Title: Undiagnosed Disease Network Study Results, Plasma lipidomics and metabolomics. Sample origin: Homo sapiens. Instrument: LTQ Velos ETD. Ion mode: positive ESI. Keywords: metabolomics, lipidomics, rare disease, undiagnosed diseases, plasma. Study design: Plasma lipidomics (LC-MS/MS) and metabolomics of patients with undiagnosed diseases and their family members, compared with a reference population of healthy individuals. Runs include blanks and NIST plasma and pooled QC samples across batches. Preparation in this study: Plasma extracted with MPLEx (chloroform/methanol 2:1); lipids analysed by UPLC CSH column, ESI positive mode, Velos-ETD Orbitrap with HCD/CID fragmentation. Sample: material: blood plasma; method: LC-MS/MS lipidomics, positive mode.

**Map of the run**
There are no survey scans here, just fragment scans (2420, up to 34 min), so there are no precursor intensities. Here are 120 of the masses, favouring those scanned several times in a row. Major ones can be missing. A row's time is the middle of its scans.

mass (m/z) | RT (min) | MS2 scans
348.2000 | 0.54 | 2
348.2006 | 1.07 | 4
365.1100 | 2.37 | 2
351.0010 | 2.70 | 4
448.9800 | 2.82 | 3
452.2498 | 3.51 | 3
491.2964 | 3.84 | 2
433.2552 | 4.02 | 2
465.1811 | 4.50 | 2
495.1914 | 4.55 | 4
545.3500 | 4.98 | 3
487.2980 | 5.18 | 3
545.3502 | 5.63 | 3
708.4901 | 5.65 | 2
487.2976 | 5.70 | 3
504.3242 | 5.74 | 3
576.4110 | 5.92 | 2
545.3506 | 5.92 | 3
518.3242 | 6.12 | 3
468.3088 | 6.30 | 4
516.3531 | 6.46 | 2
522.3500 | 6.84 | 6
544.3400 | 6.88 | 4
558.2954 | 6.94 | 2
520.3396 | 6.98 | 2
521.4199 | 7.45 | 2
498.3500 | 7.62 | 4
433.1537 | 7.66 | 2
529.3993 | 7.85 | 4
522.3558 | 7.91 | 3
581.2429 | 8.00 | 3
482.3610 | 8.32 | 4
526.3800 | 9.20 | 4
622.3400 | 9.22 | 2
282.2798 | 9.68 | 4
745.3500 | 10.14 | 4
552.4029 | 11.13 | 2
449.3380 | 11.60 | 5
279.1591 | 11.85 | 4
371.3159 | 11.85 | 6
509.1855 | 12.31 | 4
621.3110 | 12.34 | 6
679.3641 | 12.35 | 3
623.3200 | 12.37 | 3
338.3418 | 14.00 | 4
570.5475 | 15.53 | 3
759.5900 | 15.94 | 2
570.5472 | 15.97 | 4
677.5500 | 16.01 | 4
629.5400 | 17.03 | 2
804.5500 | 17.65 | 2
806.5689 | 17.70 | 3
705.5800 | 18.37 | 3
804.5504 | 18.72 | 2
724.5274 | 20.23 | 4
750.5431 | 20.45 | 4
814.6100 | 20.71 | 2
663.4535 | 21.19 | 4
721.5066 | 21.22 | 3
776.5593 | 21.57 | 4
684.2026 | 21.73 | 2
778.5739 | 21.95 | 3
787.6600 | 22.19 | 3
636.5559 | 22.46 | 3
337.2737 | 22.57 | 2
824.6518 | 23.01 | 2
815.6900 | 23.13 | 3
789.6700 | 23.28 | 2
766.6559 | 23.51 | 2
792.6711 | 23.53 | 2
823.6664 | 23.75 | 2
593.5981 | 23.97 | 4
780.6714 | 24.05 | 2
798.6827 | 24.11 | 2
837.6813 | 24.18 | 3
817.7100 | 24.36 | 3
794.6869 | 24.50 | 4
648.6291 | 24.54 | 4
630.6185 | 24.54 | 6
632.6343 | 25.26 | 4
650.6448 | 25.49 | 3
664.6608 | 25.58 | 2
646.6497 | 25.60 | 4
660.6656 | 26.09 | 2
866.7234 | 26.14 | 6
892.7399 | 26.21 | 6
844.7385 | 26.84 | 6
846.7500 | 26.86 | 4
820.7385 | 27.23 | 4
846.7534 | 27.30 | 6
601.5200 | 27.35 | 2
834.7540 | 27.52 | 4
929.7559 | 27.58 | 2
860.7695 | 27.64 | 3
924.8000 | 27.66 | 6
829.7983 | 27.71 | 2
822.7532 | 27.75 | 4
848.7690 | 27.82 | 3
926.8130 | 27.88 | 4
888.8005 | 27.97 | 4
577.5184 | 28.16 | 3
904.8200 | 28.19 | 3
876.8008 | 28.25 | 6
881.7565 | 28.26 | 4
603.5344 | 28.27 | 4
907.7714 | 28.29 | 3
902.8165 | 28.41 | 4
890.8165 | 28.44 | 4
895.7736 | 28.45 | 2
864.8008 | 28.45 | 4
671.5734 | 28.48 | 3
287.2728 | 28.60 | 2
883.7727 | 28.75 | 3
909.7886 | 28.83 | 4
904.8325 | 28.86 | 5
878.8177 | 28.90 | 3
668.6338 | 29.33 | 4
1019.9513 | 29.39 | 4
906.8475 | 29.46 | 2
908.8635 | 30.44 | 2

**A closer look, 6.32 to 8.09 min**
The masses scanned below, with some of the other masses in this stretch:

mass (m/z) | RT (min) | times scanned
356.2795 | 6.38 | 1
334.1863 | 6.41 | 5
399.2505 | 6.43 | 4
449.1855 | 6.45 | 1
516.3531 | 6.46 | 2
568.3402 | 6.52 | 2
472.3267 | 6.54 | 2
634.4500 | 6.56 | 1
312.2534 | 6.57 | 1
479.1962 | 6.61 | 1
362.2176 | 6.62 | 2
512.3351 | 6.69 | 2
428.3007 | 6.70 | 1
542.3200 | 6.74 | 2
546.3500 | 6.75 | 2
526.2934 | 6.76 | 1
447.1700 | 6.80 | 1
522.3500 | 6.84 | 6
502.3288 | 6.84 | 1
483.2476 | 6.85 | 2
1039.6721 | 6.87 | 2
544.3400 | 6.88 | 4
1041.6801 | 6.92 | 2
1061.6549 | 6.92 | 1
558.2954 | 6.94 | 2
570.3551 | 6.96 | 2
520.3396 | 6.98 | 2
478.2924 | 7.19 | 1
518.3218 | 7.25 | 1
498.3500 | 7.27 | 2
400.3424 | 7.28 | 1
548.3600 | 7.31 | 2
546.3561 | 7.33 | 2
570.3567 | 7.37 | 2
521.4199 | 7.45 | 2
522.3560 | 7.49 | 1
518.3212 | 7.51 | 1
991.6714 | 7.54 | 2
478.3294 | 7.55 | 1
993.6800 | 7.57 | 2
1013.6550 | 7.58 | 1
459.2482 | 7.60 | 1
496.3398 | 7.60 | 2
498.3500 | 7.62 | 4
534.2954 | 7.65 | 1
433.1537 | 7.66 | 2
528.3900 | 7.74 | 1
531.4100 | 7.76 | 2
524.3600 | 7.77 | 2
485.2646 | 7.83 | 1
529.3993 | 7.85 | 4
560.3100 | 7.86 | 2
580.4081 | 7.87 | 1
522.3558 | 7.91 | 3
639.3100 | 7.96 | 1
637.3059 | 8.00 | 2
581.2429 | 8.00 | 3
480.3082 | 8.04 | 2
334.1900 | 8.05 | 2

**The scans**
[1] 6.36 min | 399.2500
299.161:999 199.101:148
Best ion formula, uncertain: C18H40O7P+. Estimated probability 0.51.
Structure candidates for C18H39O7P [M+H]+, most likely first:
  34% Tri(butoxyethyl)phosphate, CCCCOCCOP(=O)(OCCOCCCC)OCCOCCCC
  66% none of these

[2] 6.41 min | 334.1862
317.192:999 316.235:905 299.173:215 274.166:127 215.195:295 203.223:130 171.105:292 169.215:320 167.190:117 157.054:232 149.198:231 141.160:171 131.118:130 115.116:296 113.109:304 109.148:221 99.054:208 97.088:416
Neutral losses: C2H4O2 to 274.166. Composition C15H28NO7+; not identified further. A better scan would help confirm this.

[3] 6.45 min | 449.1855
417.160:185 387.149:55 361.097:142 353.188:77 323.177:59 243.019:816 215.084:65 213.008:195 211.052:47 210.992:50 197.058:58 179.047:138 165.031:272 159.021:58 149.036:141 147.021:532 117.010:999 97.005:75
Neutral losses: CH4O to 417.160. Best ion formula, uncertain: C20H35O7P2+. Estimated probability 0.58.

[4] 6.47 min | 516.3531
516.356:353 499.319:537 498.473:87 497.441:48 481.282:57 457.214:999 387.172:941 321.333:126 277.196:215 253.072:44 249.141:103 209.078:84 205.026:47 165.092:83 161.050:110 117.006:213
Composition C27H50NO8+; not identified further. A better scan would help confirm this. Much of the strong signal is not assigned to this ion.

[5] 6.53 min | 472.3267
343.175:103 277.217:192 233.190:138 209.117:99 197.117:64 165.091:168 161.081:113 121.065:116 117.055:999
C25H46NO7+; most likely C25H42O7 as [M+NH4]+. No structure assigned. Estimated probability 0.99. Class: Benzene and substituted derivatives.
Structure candidates for C25H42O7 [M+NH4]+, most likely first:
  21% COC(=O)COCCOCCOCCOCCOc1ccc(C(C)(C)CC(C)(C)C)cc1 (in silico)
  4% CCCCCCCCc1ccc(OCCOCCOCCOCCOCC(=O)OC)cc1
  75% none of these

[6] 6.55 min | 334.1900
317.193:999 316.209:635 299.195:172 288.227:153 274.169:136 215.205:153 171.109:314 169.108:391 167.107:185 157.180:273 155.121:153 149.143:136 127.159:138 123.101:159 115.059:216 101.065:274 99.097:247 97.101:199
Neutral losses: C2H4O2 to 274.169. Small ions: 97.101 C7H13+. Formula: undetermined. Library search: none.

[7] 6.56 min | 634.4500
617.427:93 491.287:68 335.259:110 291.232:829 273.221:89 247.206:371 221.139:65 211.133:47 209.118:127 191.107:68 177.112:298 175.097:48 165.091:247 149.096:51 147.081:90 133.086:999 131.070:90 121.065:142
[M+NH4]+ of C33H60O10; best candidate, uncertain: Nonoxynol-9, CCCCCCCCCc1ccc(OCCOCCOCCOCCOCCOCCOCCOCCOCCO)cc1. Estimated probability 0.52. Class: Phenol ethers.
Structure candidates for C33H60O10 [M+NH4]+, most likely first:
  52% Nonoxynol-9, CCCCCCCCCc1ccc(OCCOCCOCCOCCOCCOCCOCCOCCOCCO)cc1
  7% CCC(C)CCC(CC)c1ccc(OCCOCCOCCOCCOCCOCCOCCOCCOCCO)cc1
  6% CCC(C)CC(C)(CC)c1ccc(OCCOCCOCCOCCOCCOCCOCCOCCOCCO)cc1
  5% CCCCCCC(C)(C)c1ccc(OCCOCCOCCOCCOCCOCCOCCOCCOCCO)cc1
  30% none of these

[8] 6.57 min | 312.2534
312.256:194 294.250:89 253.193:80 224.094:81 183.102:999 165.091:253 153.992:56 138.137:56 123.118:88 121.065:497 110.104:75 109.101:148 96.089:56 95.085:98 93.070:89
Likely NP-40, CC(C)(C)CC(C)(C)c1ccc(OCCOCCO)cc1 (C18H30O3, [M+NH4]+). Estimated probability 0.72.
Structure candidates for C18H30O3 [M+NH4]+, most likely first:
  72% NP-40, CC(C)(C)CC(C)(C)c1ccc(OCCOCCO)cc1
  28% none of these

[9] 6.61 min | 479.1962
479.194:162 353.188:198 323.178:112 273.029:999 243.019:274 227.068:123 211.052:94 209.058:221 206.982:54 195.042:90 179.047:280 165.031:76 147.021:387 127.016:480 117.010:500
C21H37O8P2+; most likely C21H36O8P2 as [M+H]+. No structure assigned. Estimated probability 0.81.
Structure candidates for C21H36O8P2 [M+H]+, most likely first:
  13% COP(=O)(OC)OCC1(CO)COP(Oc2ccc(C(C)(C)C)cc2C(C)(C)C)OC1 (in silico)
  87% none of these

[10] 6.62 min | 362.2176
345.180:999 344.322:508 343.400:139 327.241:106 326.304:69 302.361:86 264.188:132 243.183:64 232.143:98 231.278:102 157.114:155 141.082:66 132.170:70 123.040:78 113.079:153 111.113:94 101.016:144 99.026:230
Composition C17H32NO7+; not identified further. A better scan would help confirm this.

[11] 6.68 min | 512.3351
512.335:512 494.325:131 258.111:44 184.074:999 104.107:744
Neutral losses: H2O to 494.325. A weak lead: LPC 16:0;O, C24H50NO8P, [M+H]+. Estimated probability 0.97.

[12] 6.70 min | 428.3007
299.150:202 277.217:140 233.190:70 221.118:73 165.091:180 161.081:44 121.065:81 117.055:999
Composition C23H42NO6+; not identified further. Estimated probability 1.00. Class: Benzene and substituted derivatives.

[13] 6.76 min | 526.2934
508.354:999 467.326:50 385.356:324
Best ion formula, uncertain: C27H45NO7P+. A better scan would help confirm this.

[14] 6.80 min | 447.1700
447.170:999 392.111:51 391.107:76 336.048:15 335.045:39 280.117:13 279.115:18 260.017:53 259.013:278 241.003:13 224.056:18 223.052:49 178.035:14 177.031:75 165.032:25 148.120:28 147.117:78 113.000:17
Neutral losses: C4H8 to 391.107. Small ions: 147.117 C11H15+. Formula: undetermined. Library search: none.

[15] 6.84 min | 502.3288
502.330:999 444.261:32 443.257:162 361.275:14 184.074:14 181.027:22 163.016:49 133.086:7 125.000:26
Neutral losses: C3H9N to 443.257. Best ion formula, uncertain: C26H49NO6P+. Estimated probability 0.88.

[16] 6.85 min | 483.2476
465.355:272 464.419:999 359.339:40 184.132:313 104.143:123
Best ion formula, uncertain: C23H41NaO7P+. Another ion of the same compound would help confirm this. Much of the strong signal is not assigned to this ion.

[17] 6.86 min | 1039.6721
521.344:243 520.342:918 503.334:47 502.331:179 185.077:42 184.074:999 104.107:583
Best ion formula, uncertain: C52H101N2O14P2+. Estimated probability 0.84. Class: Glycerophospholipids.

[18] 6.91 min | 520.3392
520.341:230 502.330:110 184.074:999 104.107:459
lysophosphatidylcholine; LPC 18:2; C26H50NO7P; [M+H]+. The chain is known only by its carbons and double bonds.

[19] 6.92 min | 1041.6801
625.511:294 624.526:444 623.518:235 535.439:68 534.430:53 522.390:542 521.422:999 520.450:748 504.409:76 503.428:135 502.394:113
Best ion formula, uncertain: C52H101N2O14P2+. The selected precursor is its M+2 isotope peak.

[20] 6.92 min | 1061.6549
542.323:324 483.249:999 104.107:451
Elutes with scan 18, and together they fit one molecule, C26H50NO7P, as [M+H]+ there and [2M+Na]+ here. That would make the ion C52H100N2NaO14P2+.

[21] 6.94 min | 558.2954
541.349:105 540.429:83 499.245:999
Appears at about the same time as scan 18, and together they fit one molecule, C26H50NO7P, as [M+H]+ there and [M+K]+ here. Probably LPC 18:2, C26H50NO7P, as [M+K]+. Another ion of the same compound would help confirm this. Estimated probability 0.82.

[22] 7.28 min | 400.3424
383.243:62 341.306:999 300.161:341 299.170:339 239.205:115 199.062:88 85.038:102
Composition C23H46NO4+; not identified further. Estimated probability 0.92.

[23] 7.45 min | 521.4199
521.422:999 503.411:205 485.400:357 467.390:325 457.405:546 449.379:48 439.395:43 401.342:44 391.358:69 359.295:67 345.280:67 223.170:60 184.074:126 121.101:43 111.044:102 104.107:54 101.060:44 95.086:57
Best ion formula, uncertain: C32H57O5+. Estimated probability 0.89.

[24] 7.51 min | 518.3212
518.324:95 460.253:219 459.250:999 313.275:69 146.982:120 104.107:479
Lipid LPC 16:0 (C24H50NO7P, [M+Na]+); chains and positions are not fixed. Estimated probability 0.96.

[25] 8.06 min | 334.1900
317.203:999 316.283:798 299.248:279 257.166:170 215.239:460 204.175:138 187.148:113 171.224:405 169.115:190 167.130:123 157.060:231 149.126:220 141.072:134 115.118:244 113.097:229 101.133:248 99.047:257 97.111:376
Small ions: 113.097 C7H13O+, 101.133 C7H17+. Formula: undetermined. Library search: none.

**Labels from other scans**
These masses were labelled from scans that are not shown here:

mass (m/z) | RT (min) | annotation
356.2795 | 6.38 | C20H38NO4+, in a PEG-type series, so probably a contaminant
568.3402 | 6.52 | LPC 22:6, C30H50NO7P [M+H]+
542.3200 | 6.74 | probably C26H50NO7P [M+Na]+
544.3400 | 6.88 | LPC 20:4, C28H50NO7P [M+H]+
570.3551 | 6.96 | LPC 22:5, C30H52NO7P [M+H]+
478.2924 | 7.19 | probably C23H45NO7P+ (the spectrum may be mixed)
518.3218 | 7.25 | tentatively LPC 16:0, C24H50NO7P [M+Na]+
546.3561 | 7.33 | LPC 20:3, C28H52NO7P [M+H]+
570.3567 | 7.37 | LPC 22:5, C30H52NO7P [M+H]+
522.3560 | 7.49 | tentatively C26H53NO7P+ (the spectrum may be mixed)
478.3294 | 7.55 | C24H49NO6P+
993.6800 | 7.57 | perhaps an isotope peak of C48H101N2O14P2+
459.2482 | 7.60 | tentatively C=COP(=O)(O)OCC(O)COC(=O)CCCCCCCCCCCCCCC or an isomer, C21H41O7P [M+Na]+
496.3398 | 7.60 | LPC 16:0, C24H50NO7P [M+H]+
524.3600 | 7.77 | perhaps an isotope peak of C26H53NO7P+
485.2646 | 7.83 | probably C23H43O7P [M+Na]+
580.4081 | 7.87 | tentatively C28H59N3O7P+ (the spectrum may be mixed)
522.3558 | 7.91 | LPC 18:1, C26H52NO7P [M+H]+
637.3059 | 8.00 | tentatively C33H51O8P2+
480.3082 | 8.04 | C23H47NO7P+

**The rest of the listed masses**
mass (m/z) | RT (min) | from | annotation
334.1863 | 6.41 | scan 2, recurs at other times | probably C15H28NO7+ (perhaps background, or a peak's tail)
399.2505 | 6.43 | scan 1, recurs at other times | tentatively C18H40O7P+ (perhaps background, or a peak's tail)
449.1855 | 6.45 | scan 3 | tentatively C20H35O7P2+
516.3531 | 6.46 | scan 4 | probably C27H50NO8+ (the spectrum may be mixed)
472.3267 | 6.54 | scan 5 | probably C25H42O7 [M+NH4]+
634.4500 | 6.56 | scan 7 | tentatively Nonoxynol-9, C33H60O10 [M+NH4]+, usually a lab contaminant
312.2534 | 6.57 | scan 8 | likely NP-40, C18H30O3 [M+NH4]+, usually a lab contaminant
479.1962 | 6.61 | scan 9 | probably C21H36O8P2 [M+H]+
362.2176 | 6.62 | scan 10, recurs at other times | probably C17H32NO7+ (perhaps background, or a peak's tail)
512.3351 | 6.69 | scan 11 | tentatively LPC 16:0;O, C24H50NO8P [M+H]+
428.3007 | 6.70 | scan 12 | C23H42NO6+
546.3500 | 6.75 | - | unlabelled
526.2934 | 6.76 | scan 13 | tentatively C27H45NO7P+
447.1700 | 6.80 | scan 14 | unlabelled
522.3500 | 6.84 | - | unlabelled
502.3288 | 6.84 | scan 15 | tentatively C26H49NO6P+
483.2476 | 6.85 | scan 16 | tentatively C23H41NaO7P+ (the spectrum may be mixed)
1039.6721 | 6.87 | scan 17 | tentatively C52H101N2O14P2+
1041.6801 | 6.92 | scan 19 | perhaps an isotope peak of C52H101N2O14P2+
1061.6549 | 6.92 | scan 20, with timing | probably [2M+Na]+ of the molecule that gives 520.3396 (LPC 18:2)
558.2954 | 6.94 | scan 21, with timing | probably [M+K]+ of the molecule that gives 520.3396 (LPC 18:2)
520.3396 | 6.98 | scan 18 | LPC 18:2, C26H50NO7P [M+H]+
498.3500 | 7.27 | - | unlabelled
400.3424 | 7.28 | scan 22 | C23H46NO4+
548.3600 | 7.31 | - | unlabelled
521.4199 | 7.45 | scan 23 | tentatively C32H57O5+
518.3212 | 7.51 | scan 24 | LPC 16:0, C24H50NO7P [M+Na]+
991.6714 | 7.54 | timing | probably [2M+H]+ of the molecule that gives 518.3212 (LPC 16:0)
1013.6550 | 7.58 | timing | probably [2M+Na]+ of the molecule that gives 518.3212 (LPC 16:0)
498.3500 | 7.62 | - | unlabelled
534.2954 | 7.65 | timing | probably [M+K]+ of the molecule that gives 496.3398 (LPC 16:0)
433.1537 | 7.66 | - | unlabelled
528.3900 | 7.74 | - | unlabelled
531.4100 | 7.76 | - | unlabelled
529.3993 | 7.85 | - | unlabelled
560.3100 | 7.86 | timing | probably [M+K]+ of the molecule that gives 522.3558 (LPC 18:1)
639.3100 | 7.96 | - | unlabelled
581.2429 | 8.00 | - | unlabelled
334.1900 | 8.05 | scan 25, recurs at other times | unlabelled (perhaps background, or a peak's tail)

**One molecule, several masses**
- At 6.98 min, 3 masses probably come from one molecule, LPC 18:2 (C26H50NO7P): 520.3396 [M+H]+, 558.2954 [M+K]+ and 1061.6549 [2M+Na]+.
- At 7.51 min, 3 masses probably come from one molecule, LPC 16:0 (C24H50NO7P): 518.3212 [M+Na]+, 991.6714 [2M+H]+ and 1013.6550 [2M+Na]+.
- At 7.60 min, 2 masses probably come from one molecule, LPC 16:0 (C24H50NO7P): 496.3398 [M+H]+ and 534.2954 [M+K]+.
- At 7.91 min, 2 masses probably come from one molecule, LPC 18:1 (C26H52NO7P): 522.3558 [M+H]+ and 560.3100 [M+K]+.